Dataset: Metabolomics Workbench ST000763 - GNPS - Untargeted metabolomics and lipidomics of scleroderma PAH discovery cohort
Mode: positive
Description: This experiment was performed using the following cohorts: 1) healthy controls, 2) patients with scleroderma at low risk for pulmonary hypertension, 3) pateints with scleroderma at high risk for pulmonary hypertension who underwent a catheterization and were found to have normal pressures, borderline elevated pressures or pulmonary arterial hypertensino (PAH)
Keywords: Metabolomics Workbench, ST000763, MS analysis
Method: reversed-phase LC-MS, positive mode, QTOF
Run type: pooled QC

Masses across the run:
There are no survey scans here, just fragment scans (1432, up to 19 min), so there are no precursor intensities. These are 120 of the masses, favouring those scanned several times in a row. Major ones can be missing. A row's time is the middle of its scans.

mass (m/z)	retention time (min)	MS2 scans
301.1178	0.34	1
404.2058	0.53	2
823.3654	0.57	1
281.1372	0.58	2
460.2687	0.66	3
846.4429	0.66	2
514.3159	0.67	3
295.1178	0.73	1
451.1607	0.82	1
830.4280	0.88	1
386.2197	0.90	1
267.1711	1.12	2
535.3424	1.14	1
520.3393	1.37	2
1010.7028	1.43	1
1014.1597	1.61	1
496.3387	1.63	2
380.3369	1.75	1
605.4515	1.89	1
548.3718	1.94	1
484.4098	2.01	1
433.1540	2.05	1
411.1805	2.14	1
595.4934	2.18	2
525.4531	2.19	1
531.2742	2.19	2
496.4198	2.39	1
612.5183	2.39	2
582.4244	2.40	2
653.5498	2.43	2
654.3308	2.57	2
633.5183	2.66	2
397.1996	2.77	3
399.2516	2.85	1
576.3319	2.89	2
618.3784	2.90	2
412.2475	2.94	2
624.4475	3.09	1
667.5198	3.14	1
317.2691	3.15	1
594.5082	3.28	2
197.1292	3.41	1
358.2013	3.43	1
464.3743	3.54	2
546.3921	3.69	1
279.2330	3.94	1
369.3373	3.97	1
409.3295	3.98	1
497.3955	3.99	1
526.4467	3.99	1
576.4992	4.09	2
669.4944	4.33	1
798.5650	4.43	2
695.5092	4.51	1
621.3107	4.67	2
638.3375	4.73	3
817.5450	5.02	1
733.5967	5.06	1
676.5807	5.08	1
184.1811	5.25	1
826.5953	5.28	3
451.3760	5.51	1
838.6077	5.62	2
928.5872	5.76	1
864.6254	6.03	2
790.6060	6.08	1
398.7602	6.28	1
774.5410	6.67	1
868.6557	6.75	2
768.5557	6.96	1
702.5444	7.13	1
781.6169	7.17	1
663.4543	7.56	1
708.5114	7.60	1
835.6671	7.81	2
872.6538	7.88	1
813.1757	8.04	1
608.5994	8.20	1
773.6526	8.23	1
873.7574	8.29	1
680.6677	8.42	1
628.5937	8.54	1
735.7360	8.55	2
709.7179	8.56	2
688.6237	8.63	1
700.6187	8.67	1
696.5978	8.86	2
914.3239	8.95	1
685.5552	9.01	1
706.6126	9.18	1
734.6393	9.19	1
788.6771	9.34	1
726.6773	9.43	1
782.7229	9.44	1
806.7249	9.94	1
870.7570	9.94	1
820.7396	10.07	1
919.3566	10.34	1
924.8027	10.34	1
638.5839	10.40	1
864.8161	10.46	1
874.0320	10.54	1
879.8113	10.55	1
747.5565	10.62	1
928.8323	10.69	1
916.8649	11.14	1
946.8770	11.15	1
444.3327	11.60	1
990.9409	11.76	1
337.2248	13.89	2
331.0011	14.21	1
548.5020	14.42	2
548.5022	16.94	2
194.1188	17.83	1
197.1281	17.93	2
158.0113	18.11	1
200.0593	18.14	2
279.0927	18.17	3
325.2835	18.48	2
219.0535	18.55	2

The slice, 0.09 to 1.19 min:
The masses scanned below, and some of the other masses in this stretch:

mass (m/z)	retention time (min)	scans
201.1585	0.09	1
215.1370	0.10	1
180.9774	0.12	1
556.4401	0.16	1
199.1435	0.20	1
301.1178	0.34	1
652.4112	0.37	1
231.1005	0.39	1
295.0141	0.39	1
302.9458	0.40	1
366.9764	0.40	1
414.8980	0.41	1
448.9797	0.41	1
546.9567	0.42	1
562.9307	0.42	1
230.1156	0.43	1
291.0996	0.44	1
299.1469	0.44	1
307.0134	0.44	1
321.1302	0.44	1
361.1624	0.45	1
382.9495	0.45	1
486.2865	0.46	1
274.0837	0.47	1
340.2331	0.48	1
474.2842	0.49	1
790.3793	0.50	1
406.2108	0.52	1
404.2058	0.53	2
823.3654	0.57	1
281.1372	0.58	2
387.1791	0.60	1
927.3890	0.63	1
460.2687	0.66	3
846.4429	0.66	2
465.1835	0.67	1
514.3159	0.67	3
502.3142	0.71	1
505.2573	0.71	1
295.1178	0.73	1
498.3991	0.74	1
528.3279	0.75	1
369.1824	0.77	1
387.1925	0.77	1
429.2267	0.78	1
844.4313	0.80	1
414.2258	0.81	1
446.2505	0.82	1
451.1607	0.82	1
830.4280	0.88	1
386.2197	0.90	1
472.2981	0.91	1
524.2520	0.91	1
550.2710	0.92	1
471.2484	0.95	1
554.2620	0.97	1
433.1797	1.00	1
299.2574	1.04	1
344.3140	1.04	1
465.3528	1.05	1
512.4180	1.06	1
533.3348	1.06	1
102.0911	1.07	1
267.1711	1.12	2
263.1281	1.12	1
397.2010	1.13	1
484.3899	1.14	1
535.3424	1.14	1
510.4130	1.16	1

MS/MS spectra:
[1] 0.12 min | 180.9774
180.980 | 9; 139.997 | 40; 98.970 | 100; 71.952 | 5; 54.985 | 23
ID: Reads as inorganic or metal-containing ion. Confidence 0.80.

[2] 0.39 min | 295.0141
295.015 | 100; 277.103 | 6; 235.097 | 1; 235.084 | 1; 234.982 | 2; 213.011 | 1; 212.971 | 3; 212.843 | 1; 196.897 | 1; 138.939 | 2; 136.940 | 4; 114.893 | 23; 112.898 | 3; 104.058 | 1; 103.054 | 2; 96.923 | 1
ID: Reads as inorganic or metal-containing ion. Confidence 0.80.

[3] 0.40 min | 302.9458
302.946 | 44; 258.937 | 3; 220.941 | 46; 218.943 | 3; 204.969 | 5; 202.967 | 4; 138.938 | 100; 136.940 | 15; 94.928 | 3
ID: Reads as inorganic or metal-containing ion. Confidence 0.80.

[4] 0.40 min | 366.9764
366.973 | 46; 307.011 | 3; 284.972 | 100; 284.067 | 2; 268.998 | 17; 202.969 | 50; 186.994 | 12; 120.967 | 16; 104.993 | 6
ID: Reads as inorganic or metal-containing ion. Confidence 0.80.

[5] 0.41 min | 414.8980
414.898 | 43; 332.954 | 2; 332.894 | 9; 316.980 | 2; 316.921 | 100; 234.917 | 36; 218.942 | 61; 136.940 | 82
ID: Reads as inorganic or metal-containing ion. Confidence 0.80.

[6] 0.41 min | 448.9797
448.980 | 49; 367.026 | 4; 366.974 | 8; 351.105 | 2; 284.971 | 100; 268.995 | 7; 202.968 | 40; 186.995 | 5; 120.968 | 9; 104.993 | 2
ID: Reads as inorganic or metal-containing ion. Confidence 0.80.

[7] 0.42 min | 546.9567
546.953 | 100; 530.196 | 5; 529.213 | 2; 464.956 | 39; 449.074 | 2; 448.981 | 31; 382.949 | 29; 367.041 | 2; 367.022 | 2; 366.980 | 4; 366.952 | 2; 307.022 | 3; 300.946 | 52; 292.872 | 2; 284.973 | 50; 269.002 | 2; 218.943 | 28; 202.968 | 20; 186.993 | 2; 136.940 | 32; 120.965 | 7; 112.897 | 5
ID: Reads as inorganic or metal-containing ion. Confidence 0.80.

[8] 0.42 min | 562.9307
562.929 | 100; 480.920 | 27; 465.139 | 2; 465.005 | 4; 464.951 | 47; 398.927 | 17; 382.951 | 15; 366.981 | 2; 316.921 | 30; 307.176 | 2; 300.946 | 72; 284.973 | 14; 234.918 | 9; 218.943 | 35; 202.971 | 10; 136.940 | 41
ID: Reads as inorganic or metal-containing ion. Confidence 0.80.

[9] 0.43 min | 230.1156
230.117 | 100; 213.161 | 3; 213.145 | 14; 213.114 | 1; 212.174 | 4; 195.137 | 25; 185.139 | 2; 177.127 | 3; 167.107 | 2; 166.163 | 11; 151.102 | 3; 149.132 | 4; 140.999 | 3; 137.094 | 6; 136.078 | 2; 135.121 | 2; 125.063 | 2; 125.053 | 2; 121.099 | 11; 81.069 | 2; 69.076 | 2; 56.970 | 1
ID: Ion formula probably C9H21KNO3+. Another ion of the same compound would help confirm this.

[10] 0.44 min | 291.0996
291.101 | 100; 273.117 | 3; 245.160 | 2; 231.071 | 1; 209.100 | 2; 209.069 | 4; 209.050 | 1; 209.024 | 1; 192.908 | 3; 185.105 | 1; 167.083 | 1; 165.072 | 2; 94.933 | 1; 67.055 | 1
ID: Ion formula probably C17H16NaO3+. Another ion of the same compound would help confirm this.

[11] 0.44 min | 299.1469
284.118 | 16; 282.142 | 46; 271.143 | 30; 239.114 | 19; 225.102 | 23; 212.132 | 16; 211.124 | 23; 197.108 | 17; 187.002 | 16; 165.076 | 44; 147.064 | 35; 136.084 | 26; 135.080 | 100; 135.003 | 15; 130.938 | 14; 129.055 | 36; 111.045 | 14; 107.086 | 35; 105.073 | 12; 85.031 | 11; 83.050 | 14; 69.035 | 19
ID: Low-mass fragments fit 107.086 C8H11+, 83.050 C5H7O+. No confident formula. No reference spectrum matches.

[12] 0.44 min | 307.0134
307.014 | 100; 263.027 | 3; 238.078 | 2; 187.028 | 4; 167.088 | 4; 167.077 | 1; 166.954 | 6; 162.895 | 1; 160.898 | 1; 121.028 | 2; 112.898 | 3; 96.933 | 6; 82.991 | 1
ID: Ion formula probably C15H9NaO4P+.

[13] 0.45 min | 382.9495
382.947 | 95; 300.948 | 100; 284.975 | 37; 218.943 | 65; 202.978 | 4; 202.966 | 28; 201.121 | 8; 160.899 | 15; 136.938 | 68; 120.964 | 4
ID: Reads as inorganic or metal-containing ion. Confidence 0.80.

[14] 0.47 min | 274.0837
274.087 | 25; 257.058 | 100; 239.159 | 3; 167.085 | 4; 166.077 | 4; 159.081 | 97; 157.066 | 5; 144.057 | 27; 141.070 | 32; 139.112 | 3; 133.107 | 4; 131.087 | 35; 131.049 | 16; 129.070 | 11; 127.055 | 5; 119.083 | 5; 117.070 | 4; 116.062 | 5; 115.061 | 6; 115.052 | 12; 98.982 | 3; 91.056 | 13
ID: Ion formula probably C11H17NO5P+. Confidence 0.63.
Peak assignments:
  117.070 C9H9+ loss of C2H8NO5P
  127.055 C10H7+
  129.070 C10H9+
  131.049 C9H7O+
  141.070 C11H9+
  257.058 C11H14O5P+ loss of NH3
  274.087 C11H17NO5P+ (precursor)

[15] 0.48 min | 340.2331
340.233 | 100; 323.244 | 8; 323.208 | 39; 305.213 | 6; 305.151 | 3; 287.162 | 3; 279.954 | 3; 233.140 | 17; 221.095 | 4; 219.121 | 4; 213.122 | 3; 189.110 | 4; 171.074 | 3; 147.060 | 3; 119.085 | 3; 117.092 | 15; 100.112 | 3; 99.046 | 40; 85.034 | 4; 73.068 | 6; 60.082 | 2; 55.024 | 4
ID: Neutral losses: NH3 to 323.208. Low-mass fragments fit 117.092 C6H13O2+, 100.112 C6H14N+, 60.082 C3H10N+. No confident formula. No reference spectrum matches.

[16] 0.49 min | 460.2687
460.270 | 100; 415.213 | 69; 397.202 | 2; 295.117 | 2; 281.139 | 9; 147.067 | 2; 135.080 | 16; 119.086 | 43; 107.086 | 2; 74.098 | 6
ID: Ion formula probably C26H38NO6+. Confidence 0.59.
Peak assignments:
  119.086 C9H11+
  135.080 C9H11O+
  281.139 C15H21O5+ loss of C11H17NO
  415.213 C24H31O6+ loss of C2H7N
  460.270 C26H38NO6+ (precursor)

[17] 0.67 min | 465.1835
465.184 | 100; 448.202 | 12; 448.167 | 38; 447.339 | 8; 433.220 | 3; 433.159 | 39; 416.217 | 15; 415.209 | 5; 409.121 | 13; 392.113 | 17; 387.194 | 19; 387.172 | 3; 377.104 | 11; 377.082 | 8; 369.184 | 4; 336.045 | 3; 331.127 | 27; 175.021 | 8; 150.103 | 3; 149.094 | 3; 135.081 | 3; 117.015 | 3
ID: Neutral losses: CH4O to 433.159, C4H8 to 409.121. Low-mass fragments fit 150.103 C8H12N3+, 135.081 C9H11O+. No confident formula. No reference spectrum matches.

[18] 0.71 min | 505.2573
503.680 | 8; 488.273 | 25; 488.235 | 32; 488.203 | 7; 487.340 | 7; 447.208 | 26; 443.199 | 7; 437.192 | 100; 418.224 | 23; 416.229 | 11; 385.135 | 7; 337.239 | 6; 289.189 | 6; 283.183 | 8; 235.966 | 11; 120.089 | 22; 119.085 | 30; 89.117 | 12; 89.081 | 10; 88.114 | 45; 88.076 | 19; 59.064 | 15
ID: Ion formula probably C27H33N6O4+.

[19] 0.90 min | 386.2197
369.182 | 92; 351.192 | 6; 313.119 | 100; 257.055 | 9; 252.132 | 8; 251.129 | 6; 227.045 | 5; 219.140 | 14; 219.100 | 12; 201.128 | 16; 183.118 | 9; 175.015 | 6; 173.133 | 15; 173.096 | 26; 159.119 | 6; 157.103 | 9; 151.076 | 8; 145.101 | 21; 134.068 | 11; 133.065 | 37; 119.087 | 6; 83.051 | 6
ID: Low-mass fragments fit 173.133 C13H17+, 145.101 C11H13+. No confident formula. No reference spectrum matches.

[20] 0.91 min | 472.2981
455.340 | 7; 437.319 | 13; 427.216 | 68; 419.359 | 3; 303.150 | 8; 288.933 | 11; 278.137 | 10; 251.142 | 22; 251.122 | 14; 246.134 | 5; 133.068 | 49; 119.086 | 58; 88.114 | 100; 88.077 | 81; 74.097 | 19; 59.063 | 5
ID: Low-mass fragments fit 119.086 C9H11+, 74.097 C4H12N+. No confident formula. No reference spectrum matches.

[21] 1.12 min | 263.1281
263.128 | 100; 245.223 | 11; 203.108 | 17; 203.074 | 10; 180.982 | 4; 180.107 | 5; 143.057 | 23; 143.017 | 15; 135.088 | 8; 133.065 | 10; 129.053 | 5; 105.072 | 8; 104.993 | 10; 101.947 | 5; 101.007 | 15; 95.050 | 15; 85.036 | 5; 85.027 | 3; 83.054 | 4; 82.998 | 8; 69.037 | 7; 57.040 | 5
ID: Ion formula C15H19O4+; adduct and structure open. A better scan would help confirm this.

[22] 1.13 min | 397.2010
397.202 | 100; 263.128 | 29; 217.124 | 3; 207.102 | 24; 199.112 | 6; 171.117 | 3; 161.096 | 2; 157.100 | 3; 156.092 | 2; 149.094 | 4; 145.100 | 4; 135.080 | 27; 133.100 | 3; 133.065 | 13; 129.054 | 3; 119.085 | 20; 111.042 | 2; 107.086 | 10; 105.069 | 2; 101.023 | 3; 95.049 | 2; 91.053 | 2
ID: Ion formula probably C24H29O5+. Confidence 0.58.
Peak assignments:
  95.049 C6H7O+
  101.023 C4H5O3+
  105.069 C8H9+
  107.086 C8H11+
  119.085 C9H11+
  129.054 C6H9O3+
  133.065 C9H9O+
  135.080 C9H11O+
  161.096 C11H13O+
  171.117 C13H15+
  199.112 C14H15O+ loss of C10H14O4
  207.102 C12H15O3+ loss of C12H14O2
  217.124 C14H17O2+ loss of C10H12O3
  263.128 C15H19O4+ loss of C9H10O
  397.202 C24H29O5+ (precursor)
Structure candidates for C24H30O6 [M+H-H2O]+, most likely first:
  0.10 Dimethyldibenzylidene sorbitol, Cc1ccc(C2OC3COC(c4ccc(C)c(C)c4)OC3C(C(O)CO)O2)cc1C
  0.03 Cc1cc(C)cc(C2OC3COC(c4cc(C)cc(C)c4)OC3C(C(O)CO)O2)c1
  0.87 none of these

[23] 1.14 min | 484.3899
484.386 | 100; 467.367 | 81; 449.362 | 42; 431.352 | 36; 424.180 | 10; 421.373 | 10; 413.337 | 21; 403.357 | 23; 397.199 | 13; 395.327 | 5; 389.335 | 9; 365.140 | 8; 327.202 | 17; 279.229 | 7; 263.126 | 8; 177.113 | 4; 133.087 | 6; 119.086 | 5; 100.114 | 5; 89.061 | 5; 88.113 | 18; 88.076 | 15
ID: Low-mass fragments fit 119.086 C9H11+, 89.061 C4H9O2+, 88.113 C5H14N+, 88.076 C4H10NO+. No confident formula. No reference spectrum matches.

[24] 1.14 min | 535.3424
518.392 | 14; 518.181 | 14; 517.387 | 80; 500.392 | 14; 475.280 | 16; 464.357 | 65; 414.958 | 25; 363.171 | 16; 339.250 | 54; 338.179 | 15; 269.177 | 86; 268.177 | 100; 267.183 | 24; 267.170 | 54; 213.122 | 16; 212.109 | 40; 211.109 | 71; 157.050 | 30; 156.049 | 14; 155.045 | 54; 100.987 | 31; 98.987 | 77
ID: Ion formula probably C24H55O8P2+. The selected precursor is its M+2 isotope peak.

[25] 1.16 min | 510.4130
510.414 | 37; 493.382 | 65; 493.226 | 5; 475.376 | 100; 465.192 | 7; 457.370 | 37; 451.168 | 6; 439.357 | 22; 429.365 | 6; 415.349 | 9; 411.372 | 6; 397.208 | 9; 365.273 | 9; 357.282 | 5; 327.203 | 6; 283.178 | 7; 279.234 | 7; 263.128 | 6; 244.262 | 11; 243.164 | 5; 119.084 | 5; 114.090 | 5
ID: Ion formula probably C30H56NO5+. A better scan would help confirm this.

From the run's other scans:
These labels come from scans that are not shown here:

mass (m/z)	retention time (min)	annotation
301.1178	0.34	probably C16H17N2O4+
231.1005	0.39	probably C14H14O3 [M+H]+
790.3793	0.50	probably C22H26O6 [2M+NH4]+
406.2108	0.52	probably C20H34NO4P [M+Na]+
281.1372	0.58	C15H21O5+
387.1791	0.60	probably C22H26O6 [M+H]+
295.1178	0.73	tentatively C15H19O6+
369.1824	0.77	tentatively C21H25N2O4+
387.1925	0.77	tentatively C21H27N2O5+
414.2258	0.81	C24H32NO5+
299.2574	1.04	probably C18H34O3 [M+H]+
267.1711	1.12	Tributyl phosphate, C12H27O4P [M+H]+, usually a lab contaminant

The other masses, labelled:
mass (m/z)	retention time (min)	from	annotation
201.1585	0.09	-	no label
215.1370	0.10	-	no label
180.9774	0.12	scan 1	probably an inorganic or metal-containing ion
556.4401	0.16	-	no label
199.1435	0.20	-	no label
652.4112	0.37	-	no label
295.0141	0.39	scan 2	probably an inorganic or metal-containing ion
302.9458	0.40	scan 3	probably an inorganic or metal-containing ion
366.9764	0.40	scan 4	probably an inorganic or metal-containing ion
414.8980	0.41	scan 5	probably an inorganic or metal-containing ion
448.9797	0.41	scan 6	probably an inorganic or metal-containing ion
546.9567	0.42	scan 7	probably an inorganic or metal-containing ion
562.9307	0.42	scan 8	probably an inorganic or metal-containing ion
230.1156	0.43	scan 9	tentatively C9H21KNO3+
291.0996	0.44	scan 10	tentatively C17H16NaO3+
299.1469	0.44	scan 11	no label
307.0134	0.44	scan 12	tentatively C15H9NaO4P+
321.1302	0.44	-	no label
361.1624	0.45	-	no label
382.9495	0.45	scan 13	probably an inorganic or metal-containing ion
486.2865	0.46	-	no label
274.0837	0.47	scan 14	tentatively C11H17NO5P+
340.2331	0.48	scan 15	no label
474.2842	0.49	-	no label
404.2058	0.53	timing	probably [M+NH4]+ of the molecule that gives 387.1791 (C22H26O6)
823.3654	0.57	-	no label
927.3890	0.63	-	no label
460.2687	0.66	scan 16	tentatively C26H38NO6+
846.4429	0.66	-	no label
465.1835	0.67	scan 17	no label
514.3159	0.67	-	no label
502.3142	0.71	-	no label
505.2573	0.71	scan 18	tentatively C27H33N6O4+
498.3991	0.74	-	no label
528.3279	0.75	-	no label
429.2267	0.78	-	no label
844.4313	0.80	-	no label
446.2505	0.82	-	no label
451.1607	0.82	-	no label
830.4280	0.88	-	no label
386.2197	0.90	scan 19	no label
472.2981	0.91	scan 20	no label
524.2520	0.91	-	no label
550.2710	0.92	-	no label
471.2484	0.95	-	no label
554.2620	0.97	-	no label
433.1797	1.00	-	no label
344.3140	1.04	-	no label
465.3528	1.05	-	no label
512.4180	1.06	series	likely an ethoxylated polymer, in a series with steps of C2H4O
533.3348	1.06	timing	probably [2M+H]+ of the molecule that gives 267.1711 (Tributyl phosphate), usually a lab contaminant
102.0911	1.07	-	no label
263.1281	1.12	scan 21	probably C15H19O4+
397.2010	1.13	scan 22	tentatively C24H29O5+
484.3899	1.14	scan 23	no label
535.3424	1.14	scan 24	perhaps an isotope peak of C24H55O8P2+
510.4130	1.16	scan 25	tentatively C30H56NO5+

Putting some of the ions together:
- At 0.60 min, 2 masses probably come from one molecule, C22H26O6: 387.1791 [M+H]+ and 404.2058 [M+NH4]+.
- At 1.12 min, 2 masses probably come from one molecule, Tributyl phosphate (C12H27O4P), usually a lab contaminant: 267.1711 [M+H]+ and 533.3348 [2M+H]+.